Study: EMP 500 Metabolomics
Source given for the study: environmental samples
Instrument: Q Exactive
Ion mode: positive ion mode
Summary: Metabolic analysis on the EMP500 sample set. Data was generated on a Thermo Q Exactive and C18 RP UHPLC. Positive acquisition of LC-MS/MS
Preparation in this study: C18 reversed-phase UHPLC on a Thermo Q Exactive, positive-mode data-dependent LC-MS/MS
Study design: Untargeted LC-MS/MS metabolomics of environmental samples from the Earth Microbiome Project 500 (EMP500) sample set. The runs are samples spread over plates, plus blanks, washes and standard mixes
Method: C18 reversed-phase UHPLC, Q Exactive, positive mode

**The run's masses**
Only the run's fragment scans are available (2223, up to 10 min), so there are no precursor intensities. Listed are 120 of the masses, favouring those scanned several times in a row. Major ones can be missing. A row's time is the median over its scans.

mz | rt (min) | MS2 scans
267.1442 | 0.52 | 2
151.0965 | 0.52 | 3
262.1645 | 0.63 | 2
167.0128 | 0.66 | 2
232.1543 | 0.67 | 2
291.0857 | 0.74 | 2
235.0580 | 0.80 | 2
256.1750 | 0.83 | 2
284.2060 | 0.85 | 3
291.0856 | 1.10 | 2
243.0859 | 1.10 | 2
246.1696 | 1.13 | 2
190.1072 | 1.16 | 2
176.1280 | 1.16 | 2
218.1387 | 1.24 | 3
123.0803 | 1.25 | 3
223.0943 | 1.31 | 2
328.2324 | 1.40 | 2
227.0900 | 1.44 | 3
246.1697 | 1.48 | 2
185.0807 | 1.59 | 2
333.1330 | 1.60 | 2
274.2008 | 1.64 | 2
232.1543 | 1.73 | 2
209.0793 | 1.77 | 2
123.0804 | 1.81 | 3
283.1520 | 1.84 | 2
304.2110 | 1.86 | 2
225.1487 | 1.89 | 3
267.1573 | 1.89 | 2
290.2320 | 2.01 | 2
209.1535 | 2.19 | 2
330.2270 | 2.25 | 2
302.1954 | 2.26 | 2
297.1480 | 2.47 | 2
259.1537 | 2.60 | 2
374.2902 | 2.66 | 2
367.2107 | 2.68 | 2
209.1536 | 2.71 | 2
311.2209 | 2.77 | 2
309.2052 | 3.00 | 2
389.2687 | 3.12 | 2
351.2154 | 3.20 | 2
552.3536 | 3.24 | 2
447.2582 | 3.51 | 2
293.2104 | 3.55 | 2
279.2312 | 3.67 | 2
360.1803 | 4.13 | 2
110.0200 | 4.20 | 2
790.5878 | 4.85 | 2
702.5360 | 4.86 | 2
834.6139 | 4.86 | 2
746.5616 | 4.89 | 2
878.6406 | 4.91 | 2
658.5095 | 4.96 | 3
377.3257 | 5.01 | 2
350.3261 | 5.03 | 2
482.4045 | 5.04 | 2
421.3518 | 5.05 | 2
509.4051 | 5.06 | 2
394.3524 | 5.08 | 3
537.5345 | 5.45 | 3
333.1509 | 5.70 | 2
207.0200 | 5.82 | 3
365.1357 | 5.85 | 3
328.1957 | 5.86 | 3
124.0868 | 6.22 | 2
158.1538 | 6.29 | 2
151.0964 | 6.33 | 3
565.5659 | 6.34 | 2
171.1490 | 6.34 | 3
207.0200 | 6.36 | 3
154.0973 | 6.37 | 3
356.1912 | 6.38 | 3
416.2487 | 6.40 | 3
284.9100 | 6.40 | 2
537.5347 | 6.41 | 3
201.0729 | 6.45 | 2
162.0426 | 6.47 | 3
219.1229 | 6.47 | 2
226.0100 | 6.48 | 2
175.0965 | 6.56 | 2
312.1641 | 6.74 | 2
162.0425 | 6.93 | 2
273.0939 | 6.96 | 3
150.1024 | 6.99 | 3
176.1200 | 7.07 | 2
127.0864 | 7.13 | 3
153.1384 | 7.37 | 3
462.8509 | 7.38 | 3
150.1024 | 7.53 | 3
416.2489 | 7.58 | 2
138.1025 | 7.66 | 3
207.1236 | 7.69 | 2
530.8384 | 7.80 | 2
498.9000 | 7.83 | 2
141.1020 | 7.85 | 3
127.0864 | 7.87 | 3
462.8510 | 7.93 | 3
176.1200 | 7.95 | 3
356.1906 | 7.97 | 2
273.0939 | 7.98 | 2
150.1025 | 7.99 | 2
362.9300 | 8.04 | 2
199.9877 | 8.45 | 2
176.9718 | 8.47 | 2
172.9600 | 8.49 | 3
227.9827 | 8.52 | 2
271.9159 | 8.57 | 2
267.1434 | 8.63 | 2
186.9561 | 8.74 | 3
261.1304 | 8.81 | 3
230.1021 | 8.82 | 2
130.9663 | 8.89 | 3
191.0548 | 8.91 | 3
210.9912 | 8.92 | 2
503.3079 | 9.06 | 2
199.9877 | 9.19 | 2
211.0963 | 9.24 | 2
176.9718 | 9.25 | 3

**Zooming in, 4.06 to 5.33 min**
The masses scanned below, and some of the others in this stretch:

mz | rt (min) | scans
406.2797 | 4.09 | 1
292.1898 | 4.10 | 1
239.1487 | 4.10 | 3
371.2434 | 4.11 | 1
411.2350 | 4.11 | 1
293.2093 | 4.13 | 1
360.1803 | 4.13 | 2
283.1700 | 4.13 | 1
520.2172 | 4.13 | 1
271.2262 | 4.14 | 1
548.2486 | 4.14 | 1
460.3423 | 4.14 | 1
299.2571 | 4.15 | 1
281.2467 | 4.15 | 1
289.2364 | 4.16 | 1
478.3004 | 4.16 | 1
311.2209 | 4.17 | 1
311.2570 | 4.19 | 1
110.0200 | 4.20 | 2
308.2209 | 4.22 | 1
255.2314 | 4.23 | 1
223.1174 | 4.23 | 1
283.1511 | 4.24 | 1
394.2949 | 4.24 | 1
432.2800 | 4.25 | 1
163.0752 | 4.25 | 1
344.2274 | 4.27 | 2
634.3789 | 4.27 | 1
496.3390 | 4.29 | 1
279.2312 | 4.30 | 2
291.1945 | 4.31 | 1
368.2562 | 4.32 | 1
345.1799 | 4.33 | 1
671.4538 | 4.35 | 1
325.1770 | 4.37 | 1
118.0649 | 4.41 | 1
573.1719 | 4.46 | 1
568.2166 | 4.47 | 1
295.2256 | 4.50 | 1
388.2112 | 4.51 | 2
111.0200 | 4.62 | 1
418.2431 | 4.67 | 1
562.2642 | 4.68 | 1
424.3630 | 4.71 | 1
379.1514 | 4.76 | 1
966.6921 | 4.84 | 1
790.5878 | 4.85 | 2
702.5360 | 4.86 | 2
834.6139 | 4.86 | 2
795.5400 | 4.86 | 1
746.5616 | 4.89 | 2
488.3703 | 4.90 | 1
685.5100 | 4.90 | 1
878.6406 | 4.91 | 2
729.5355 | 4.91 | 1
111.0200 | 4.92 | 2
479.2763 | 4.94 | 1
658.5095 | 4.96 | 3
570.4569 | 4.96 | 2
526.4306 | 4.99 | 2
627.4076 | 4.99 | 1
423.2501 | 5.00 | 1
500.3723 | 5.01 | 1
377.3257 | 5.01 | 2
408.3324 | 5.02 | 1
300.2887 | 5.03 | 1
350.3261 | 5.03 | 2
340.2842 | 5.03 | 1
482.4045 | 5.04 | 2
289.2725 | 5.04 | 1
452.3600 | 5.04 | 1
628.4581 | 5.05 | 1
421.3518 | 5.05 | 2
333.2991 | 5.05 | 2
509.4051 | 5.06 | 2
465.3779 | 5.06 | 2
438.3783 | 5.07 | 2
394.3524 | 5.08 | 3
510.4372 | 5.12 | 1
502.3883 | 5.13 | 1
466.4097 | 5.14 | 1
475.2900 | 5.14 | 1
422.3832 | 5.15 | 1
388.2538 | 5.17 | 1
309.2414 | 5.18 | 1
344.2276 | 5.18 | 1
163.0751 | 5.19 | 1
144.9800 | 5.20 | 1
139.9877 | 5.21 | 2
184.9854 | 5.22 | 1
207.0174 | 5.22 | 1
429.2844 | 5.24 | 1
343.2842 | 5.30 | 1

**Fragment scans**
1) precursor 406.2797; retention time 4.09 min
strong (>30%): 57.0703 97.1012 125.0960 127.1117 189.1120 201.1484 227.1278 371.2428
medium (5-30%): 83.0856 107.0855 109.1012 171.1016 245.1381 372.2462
Neutral losses: H2O + NH3 to 371.2428. Peaks explained: 371.2428 C20H35O6+, 201.1484 C11H21O3+, 189.1120 C9H17O4+, 125.0960 C8H13O+, 97.1012 C7H13+, 57.0703 C4H9+. Best ion formula, uncertain: C20H40NO7+.

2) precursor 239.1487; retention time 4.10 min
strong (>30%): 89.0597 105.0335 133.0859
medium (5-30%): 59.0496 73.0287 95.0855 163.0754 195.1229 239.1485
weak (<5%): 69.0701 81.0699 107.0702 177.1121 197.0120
Fragments: 195.1229 C8H19O5+, 133.0859 C6H13O3+, 105.0335 C7H5O+, 89.0597 C4H9O2+, 73.0287 C3H5O2+, 59.0496 C3H7O+. [M+H]+ of C10H22O6; probably pentaethylene glycol, OCCOCCOCCOCCOCCO or a near isomer.
Possible structures for C10H22O6 [M+H]+ (probability): pentaethylene glycol, OCCOCCOCCOCCOCCO, p=0.32 | none of these, p=0.68

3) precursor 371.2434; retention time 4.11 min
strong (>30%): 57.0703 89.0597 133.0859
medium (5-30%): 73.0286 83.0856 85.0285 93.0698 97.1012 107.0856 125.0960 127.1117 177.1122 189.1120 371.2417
Best ion formula, uncertain: C20H35O6+. A better scan would help confirm this.

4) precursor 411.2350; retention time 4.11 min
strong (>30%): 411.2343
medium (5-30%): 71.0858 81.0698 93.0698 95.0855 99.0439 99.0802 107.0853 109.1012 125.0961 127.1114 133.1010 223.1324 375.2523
Best ion formula, uncertain: C20H36NaO7+. This spectrum alone may not be enough to confirm it.

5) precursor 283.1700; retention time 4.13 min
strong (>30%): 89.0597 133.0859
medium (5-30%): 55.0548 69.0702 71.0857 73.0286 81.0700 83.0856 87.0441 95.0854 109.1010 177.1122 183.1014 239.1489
Fragments with one fitting formula: 133.0859 C6H13O3+, 95.0854 C7H11+, 89.0597 C4H9O2+, 87.0441 C4H7O2+, 73.0286 C3H5O2+. Often a marker: 133.0859 (polyethylene glycol unit), 89.0597 (polyethylene glycol unit); isomers are possible. Formula: undetermined. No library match.

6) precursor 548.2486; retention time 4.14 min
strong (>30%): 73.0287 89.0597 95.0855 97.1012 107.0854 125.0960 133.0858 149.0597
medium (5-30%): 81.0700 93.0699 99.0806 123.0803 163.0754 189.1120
Ranked ion formulas (unconfirmed): C28H38NO10+ 0.74. The first would be C28H34O10 as [M+NH4]+. If C28H38NO10+: assigned ions: 89.0597 C4H9O2+, 73.0287 C3H5O2+. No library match.

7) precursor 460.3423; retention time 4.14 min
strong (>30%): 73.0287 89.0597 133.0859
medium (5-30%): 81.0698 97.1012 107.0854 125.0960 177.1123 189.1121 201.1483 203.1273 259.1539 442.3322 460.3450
Neutral losses: H2O to 442.3322. Assigned product ions: 125.0960 C8H13O+, 73.0287 C3H5O2+. Best ion formula, uncertain: C28H46NO4+.

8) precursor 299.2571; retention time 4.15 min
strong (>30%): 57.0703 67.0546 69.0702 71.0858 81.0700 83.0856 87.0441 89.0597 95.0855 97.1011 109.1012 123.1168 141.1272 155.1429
Ion C18H35O3+, likely [M+H]+ of C18H34O3; structure open. Likely class: Fatty Acyls.

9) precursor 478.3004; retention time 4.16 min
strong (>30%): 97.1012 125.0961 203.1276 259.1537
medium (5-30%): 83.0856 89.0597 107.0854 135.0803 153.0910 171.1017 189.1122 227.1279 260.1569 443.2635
Neutral losses: H2O + NH3 to 443.2635. Assigned product ions: 259.1537 C13H23O5+, 203.1276 C10H19O4+, 125.0961 C8H13O+, 97.1012 C7H13+. Best ion formula, uncertain: C23H44NO9+.

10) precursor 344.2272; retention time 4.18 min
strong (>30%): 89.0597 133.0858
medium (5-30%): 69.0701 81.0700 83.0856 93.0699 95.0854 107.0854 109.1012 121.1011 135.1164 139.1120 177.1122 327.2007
Neutral losses: NH3 to 327.2007. [M+NH4]+ of C14H30O8; best candidate, uncertain: heptaethylene glycol, OCCOCCOCCOCCOCCOCCOCCO.
Possible structures for C14H30O8 [M+NH4]+ (probability): heptaethylene glycol, OCCOCCOCCOCCOCCOCCOCCO, p=0.63 | none of these, p=0.37

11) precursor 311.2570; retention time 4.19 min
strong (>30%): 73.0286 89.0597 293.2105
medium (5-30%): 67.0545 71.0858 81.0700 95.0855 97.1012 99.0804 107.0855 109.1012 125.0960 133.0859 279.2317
Neutral losses: CH4O to 279.2317. Best ion formula, uncertain: C19H35O3+.

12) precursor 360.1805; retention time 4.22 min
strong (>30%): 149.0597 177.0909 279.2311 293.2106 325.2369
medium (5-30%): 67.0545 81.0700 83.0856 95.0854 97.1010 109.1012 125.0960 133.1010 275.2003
Peaks explained: 177.0909 C11H13O2+, 149.0597 C9H9O2+. Best ion formula, uncertain: C20H26NO5+.

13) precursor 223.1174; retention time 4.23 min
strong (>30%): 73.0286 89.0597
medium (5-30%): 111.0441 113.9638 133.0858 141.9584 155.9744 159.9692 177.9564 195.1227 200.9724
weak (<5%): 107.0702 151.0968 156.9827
Neutral losses: CO to 195.1227. Fragment formulas: 195.1227 C8H19O5+, 133.0858 C6H13O3+, 111.0441 C6H7O2+, 107.0702 C4H11O3+, 89.0597 C4H9O2+, 73.0286 C3H5O2+. [M+H]+ of C9H18O6; a weak lead is 2-[2-[2-(2-hydroxyethoxy)ethoxy]ethoxy]ethyl formate, O=COCCOCCOCCOCCO or something close to it.
Possible structures for C9H18O6 [M+H]+ (probability): 2-[2-[2-(2-hydroxyethoxy)ethoxy]ethoxy]ethyl formate, O=COCCOCCOCCOCCO, p=0.43 | none of these, p=0.57

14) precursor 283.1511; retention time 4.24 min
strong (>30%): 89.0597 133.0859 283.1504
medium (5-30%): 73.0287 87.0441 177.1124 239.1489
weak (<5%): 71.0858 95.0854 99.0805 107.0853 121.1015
Ion C13H24NaO5+, likely [M+Na]+ of C13H24O5; structure open. Another ion of the same compound would help confirm this.

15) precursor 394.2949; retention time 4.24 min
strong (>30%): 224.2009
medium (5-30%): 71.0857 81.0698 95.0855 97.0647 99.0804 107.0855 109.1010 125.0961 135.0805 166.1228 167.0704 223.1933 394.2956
Best ion formula, uncertain: C23H40NO4+.

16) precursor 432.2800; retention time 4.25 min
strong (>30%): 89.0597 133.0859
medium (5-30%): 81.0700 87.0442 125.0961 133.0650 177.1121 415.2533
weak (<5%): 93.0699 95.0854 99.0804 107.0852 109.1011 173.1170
Neutral losses: NH3 to 415.2533. [M+NH4]+ of C18H38O10, probably Nonaethylene glycol, OCCOCCOCCOCCOCCOCCOCCOCCOCCO.
Possible structures for C18H38O10 [M+NH4]+ (probability): Nonaethylene glycol, OCCOCCOCCOCCOCCOCCOCCOCCOCCO, p=0.84 | none of these, p=0.16

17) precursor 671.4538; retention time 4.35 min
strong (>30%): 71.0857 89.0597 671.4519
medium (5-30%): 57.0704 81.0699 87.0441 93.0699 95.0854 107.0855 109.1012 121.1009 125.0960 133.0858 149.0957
Fragments with one fitting formula: 109.1012 C8H13+, 89.0597 C4H9O2+, 87.0441 C4H7O2+, 71.0857 C5H11+, 57.0704 C4H9+. Often a marker: 89.0597 (polyethylene glycol unit); isomers are possible. Ranked ion formulas (unconfirmed): C40H63O8+ 0.24. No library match.

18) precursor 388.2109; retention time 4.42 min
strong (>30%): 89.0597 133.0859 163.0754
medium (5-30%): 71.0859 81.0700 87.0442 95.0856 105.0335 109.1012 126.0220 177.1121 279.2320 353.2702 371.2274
Fragments: 163.0754 C10H11O2+, 109.1012 C8H13+, 105.0335 C7H5O+, 95.0856 C7H11+, 87.0442 C4H7O2+, 81.0700 C6H9+. Best ion formula, uncertain: C22H30NO5+.

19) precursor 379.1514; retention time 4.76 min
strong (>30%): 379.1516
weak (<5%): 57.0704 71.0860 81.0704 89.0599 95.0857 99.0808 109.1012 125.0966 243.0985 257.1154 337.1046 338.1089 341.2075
Neutral losses: C3H6 to 337.1046. Best ion formula, uncertain: C21H24NaO5+.

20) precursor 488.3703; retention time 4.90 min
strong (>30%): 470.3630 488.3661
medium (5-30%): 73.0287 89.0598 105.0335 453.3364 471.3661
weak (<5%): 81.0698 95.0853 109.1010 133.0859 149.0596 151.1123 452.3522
Fragments with one fitting formula: 151.1123 C10H15O+, 95.0853 C7H11+, 89.0598 C4H9O2+, 81.0698 C6H9+, 73.0287 C3H5O2+. Often a marker: 89.0598 (polyethylene glycol unit); isomers are possible. Ranked ion formulas (unconfirmed): C28H51NNaO4+ 0.30. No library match.

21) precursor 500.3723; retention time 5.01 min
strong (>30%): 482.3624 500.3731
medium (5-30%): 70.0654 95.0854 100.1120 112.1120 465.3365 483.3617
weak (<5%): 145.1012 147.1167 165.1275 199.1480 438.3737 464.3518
The ion is C31H50NO4+.

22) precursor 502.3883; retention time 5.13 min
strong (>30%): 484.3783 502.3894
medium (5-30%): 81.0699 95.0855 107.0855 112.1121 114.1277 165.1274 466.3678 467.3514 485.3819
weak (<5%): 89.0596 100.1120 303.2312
The ion is C31H52NO4+.

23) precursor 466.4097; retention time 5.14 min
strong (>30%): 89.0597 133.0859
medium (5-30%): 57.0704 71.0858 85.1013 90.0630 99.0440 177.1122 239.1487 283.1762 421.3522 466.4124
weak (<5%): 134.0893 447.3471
Neutral losses: C2H7N to 421.3522. Fragments: 239.1487 C10H23O6+, 57.0704 C4H9+. [M+NH4]+ of C25H52O6; a weak lead is CCCCCCCCCCCCCCCOCCOCCOCCOCCOCCO or something close to it. Likely class: Organooxygen compounds.

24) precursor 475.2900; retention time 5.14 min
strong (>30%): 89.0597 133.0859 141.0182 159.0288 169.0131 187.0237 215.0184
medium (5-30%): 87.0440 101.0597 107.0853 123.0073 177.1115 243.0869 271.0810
Best ion formula, uncertain: C24H43O9+.
Possible structures for C24H42O9 [M+H]+ (probability): CC(C)(C)c1ccccc1OC(O)COCCOCCOCCOCCOCCOCCO, p=0.15 | none of these, p=0.85

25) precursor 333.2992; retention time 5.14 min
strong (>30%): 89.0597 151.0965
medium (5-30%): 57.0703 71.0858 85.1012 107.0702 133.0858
[M+H]+ of C19H40O4; a weak lead is 2-[2-(2-tridecoxyethoxy)ethoxy]ethanol, CCCCCCCCCCCCCOCCOCCOCCO or something close to it.

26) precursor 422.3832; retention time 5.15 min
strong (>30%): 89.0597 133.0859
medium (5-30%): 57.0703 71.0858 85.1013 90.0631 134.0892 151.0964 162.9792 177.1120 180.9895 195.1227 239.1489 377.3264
Ion C23H52NO5+, likely [M+NH4]+ of C23H48O5; structure open.
Possible structures for C23H48O5 [M+NH4]+ (probability): 2-[2-[2-(2-pentadecoxyethoxy)ethoxy]ethoxy]ethanol, CCCCCCCCCCCCCCCOCCOCCOCCOCCO, p=0.59 | none of these, p=0.41

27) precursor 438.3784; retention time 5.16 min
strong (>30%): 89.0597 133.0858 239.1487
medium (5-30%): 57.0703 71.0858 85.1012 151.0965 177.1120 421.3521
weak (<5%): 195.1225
Fragments: 239.1487 C10H23O6+, 71.0858 C5H11+, 57.0703 C4H9+. Ion C23H52NO6+, likely [M+NH4]+ of C23H48O6; structure open.
Possible structures for C23H48O6 [M+NH4]+ (probability): 2-[2-[2-[2-(2-tridecoxyethoxy)ethoxy]ethoxy]ethoxy]ethanol, CCCCCCCCCCCCCOCCOCCOCCOCCOCCO, p=0.13 | CCCCCCCCCCCC(C)OCCOCCOCCOCCOCCO (in silico), p=0.08 | CCCCCCCC(CCCCC)OCCOCCOCCOCCOCCO, p=0.03 | none of these, p=0.76

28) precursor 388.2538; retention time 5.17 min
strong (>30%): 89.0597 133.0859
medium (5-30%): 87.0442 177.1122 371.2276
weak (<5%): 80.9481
Neutral losses: NH3 to 371.2276. [M+NH4]+ of C16H34O9, probably Octaethylene glycol, OCCOCCOCCOCCOCCOCCOCCOCCO.
Possible structures for C16H34O9 [M+NH4]+ (probability): Octaethylene glycol, OCCOCCOCCOCCOCCOCCOCCOCCO, p=0.90 | none of these, p=0.10

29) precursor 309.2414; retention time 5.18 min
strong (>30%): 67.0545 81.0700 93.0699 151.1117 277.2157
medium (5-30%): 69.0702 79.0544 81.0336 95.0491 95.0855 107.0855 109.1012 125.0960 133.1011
Neutral losses: CH4O to 277.2157. Likely the lipid FA 18:3;O methyl ester (C19H32O3, [M+H]+).

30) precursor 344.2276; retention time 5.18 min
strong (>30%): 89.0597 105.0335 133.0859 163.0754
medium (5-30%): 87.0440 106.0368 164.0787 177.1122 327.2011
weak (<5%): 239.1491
Neutral losses: NH3 to 327.2011. Assigned product ions: 133.0859 C6H13O3+, 89.0597 C4H9O2+. [M+NH4]+ of C14H30O8; best candidate, uncertain: heptaethylene glycol, OCCOCCOCCOCCOCCOCCOCCO.
Possible structures for C14H30O8 [M+NH4]+ (probability): heptaethylene glycol, OCCOCCOCCOCCOCCOCCOCCO, p=0.61 | none of these, p=0.39

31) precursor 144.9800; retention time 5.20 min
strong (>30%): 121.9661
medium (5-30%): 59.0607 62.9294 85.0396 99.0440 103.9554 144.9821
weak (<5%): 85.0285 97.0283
Likely inorganic or metal-containing ion. A better scan would help confirm this.

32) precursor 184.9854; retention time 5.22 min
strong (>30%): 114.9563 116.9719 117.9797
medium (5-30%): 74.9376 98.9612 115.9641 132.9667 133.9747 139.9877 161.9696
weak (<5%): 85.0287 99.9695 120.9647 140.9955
Likely inorganic or metal-containing ion.

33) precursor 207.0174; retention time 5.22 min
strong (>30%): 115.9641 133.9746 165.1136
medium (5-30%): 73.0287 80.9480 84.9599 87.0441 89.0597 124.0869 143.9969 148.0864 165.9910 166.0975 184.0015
Fragments with one fitting formula: 87.0441 C4H7O2+, 73.0287 C3H5O2+. Formula: undetermined. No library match.

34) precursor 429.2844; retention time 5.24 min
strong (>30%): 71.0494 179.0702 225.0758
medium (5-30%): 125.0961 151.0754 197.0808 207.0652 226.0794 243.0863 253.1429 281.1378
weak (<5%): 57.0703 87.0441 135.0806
Peaks explained: 225.0758 C11H13O5+, 197.0808 C10H13O4+, 179.0702 C10H11O3+, 71.0494 C4H7O+. Ion C23H41O7+, likely [M+H]+ of C23H40O7; structure open.

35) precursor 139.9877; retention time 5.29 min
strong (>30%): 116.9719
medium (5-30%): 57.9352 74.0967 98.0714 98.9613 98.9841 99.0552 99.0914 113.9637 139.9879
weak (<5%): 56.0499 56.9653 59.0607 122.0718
Reads as nickel adduct ion (NiC4H6N2+).

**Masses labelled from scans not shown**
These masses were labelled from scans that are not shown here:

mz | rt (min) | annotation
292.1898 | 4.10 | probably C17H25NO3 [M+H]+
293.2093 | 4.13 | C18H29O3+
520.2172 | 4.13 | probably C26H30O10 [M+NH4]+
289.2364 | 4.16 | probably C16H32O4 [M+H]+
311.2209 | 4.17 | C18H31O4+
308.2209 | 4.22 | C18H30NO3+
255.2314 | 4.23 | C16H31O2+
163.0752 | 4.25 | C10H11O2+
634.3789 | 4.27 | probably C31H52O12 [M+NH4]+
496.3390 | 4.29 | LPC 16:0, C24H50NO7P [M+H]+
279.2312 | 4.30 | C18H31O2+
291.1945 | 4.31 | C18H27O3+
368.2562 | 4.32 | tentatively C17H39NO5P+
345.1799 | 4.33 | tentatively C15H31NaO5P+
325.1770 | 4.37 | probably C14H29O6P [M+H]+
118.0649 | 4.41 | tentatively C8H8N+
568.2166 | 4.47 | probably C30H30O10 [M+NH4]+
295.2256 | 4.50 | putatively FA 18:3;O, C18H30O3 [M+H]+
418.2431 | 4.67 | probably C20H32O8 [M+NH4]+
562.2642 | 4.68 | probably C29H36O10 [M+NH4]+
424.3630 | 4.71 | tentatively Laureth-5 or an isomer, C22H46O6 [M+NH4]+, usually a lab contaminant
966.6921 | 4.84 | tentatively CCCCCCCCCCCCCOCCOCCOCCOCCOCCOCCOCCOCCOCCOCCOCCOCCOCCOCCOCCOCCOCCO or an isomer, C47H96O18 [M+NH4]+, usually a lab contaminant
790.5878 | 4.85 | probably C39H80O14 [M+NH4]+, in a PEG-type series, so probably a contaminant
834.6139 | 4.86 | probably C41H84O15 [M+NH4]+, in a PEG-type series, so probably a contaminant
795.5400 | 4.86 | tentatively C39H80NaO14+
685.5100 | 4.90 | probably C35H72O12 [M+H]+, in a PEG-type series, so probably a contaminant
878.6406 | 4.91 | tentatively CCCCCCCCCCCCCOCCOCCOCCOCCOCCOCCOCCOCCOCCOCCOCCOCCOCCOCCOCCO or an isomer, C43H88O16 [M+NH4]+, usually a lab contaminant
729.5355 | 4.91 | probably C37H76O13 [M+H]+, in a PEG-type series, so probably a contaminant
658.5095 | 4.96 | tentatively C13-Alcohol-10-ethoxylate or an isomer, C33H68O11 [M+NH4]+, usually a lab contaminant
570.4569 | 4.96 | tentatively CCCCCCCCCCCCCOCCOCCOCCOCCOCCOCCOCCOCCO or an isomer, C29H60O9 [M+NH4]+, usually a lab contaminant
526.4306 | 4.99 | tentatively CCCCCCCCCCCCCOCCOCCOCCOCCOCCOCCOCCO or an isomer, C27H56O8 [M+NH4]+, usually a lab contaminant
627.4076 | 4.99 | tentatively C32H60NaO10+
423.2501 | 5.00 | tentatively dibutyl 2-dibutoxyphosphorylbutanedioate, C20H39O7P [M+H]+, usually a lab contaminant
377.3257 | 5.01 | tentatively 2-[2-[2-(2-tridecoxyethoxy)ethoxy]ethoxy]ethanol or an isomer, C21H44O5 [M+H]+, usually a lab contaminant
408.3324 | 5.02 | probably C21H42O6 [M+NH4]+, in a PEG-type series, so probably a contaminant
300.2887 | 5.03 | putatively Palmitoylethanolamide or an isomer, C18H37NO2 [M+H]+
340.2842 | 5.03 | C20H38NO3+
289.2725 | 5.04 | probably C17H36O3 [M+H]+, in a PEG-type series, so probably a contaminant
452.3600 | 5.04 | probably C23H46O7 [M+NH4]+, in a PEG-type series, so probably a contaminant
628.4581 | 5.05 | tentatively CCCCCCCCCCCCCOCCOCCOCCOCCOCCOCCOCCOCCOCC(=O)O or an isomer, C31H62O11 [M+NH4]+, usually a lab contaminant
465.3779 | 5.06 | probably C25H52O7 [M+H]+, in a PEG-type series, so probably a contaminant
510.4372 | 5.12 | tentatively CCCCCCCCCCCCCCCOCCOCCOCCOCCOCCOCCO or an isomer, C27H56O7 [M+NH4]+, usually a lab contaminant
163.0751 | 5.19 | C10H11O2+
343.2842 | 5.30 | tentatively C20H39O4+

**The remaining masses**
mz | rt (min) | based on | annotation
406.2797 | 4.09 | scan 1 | tentatively C20H40NO7+
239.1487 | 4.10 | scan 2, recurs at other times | likely pentaethylene glycol or an isomer, C10H22O6 [M+H]+, usually a lab contaminant (perhaps background, or a peak's tail)
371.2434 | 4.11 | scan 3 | tentatively C20H35O6+
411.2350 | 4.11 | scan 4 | tentatively C20H36NaO7+
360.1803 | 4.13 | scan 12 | tentatively C20H26NO5+
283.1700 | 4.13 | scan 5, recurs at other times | unlabelled (perhaps background, or a peak's tail)
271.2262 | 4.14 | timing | probably [M+H-H2O]+ of the molecule that gives 289.2364 (C16H32O4)
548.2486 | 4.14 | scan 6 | unlabelled
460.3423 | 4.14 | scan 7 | tentatively C28H46NO4+
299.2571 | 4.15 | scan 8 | probably C18H34O3 [M+H]+
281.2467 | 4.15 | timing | probably [M+H-H2O]+ of the molecule that gives 299.2571 (C18H34O3)
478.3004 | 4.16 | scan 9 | tentatively C23H44NO9+
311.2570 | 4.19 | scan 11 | tentatively C19H35O3+
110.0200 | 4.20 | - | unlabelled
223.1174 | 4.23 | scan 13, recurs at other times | tentatively 2-[2-[2-(2-hydroxyethoxy)ethoxy]ethoxy]ethyl formate or an isomer, C9H18O6 [M+H]+, usually a lab contaminant (perhaps background, or a peak's tail)
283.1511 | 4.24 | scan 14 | probably C13H24O5 [M+Na]+
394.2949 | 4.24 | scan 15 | tentatively C23H40NO4+
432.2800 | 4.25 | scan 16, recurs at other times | likely Nonaethylene glycol, C18H38O10 [M+NH4]+, usually a lab contaminant (perhaps background, or a peak's tail)
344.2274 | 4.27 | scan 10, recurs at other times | tentatively heptaethylene glycol, C14H30O8 [M+NH4]+, usually a lab contaminant (perhaps background, or a peak's tail)
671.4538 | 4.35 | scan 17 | unlabelled
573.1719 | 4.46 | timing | probably [M+Na]+ of the molecule that gives 568.2166 (C30H30O10)
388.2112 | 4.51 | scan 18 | tentatively C22H30NO5+
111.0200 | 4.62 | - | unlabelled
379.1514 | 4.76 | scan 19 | tentatively C21H24NaO5+
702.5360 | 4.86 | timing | probably [M+NH4]+ of the molecule that gives 685.5100 (C35H72O12), in a PEG-type series, so probably a contaminant
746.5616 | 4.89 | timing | probably [M+NH4]+ of the molecule that gives 729.5355 (C37H76O13), in a PEG-type series, so probably a contaminant
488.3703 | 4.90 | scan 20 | unlabelled
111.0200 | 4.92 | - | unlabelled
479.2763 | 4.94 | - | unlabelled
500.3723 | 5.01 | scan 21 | C31H50NO4+
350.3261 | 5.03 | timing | probably [M+NH4]+ of the molecule that gives 333.2991 (tentatively 2-[2-(2-tridecoxyethoxy)ethoxy]ethanol or an isomer), usually a lab contaminant
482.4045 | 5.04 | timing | probably [M+NH4]+ of the molecule that gives 465.3779 (C25H52O7), in a PEG-type series, so probably a contaminant
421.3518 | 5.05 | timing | probably [M+H]+ of the molecule that gives 438.3783 (C23H48O6), in a PEG-type series, so probably a contaminant
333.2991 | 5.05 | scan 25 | tentatively 2-[2-(2-tridecoxyethoxy)ethoxy]ethanol or an isomer, C19H40O4 [M+H]+, usually a lab contaminant
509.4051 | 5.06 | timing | probably [M+H]+ of the molecule that gives 526.4306 (tentatively CCCCCCCCCCCCCOCCOCCOCCOCCOCCOCCOCCO or an isomer), usually a lab contaminant
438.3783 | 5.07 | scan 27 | probably C23H48O6 [M+NH4]+, in a PEG-type series, so probably a contaminant
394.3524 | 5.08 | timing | probably [M+NH4]+ of the molecule that gives 377.3257 (C21H44O5), usually a lab contaminant
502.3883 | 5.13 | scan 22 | C31H52NO4+
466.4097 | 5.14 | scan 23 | tentatively CCCCCCCCCCCCCCCOCCOCCOCCOCCOCCO or an isomer, C25H52O6 [M+NH4]+, usually a lab contaminant
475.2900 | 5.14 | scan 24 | tentatively C24H43O9+
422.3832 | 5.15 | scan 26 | probably C23H48O5 [M+NH4]+
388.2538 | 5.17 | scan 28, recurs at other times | likely Octaethylene glycol, C16H34O9 [M+NH4]+, usually a lab contaminant (perhaps background, or a peak's tail)
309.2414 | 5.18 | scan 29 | likely FA 18:3;O methyl ester, C19H32O3 [M+H]+
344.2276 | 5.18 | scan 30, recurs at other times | tentatively heptaethylene glycol, C14H30O8 [M+NH4]+, usually a lab contaminant (perhaps background, or a peak's tail)
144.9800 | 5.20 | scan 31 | probably an inorganic or metal-containing ion
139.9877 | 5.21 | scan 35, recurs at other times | probably a nickel adduct ion (perhaps background, or a peak's tail)
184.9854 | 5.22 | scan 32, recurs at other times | probably an inorganic or metal-containing ion (perhaps background, or a peak's tail)
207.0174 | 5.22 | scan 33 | unlabelled
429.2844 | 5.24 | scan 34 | probably C23H40O7 [M+H]+

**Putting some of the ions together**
- At 4.15 min, 2 masses probably come from one molecule, C18H34O3: 299.2571 [M+H]+ and 281.2467 [M+H-H2O]+.
- At 4.16 min, 2 masses probably come from one molecule, C16H32O4: 289.2364 [M+H]+ and 271.2262 [M+H-H2O]+.
- At 4.47 min, 2 masses probably come from one molecule, C30H30O10: 568.2166 [M+NH4]+ and 573.1719 [M+Na]+.
- At 4.90 min, 2 masses probably come from one molecule, C35H72O12, in a PEG-type series, so probably a contaminant: 685.5100 [M+H]+ and 702.5360 [M+NH4]+.
- At 4.91 min, 2 masses probably come from one molecule, C37H76O13, in a PEG-type series, so probably a contaminant: 729.5355 [M+H]+ and 746.5616 [M+NH4]+.
- At 4.99 min, 2 masses probably come from one molecule, tentatively CCCCCCCCCCCCCOCCOCCOCCOCCOCCOCCOCCO or an isomer (C27H56O8), usually a lab contaminant: 526.4306 [M+NH4]+ and 509.4051 [M+H]+.
- At 5.01 min, 2 masses probably come from one molecule, tentatively 2-[2-[2-(2-tridecoxyethoxy)ethoxy]ethoxy]ethanol or an isomer (C21H44O5), usually a lab contaminant: 377.3257 [M+H]+ and 394.3524 [M+NH4]+.
- At 5.05 min, 2 masses probably come from one molecule, tentatively 2-[2-(2-tridecoxyethoxy)ethoxy]ethanol or an isomer (C19H40O4), usually a lab contaminant: 333.2991 [M+H]+ and 350.3261 [M+NH4]+.
- At 5.06 min, 2 masses probably come from one molecule, C25H52O7, in a PEG-type series, so probably a contaminant: 465.3779 [M+H]+ and 482.4045 [M+NH4]+.
- At 5.07 min, 2 masses probably come from one molecule, C23H48O6, in a PEG-type series, so probably a contaminant: 438.3783 [M+NH4]+ and 421.3518 [M+H]+.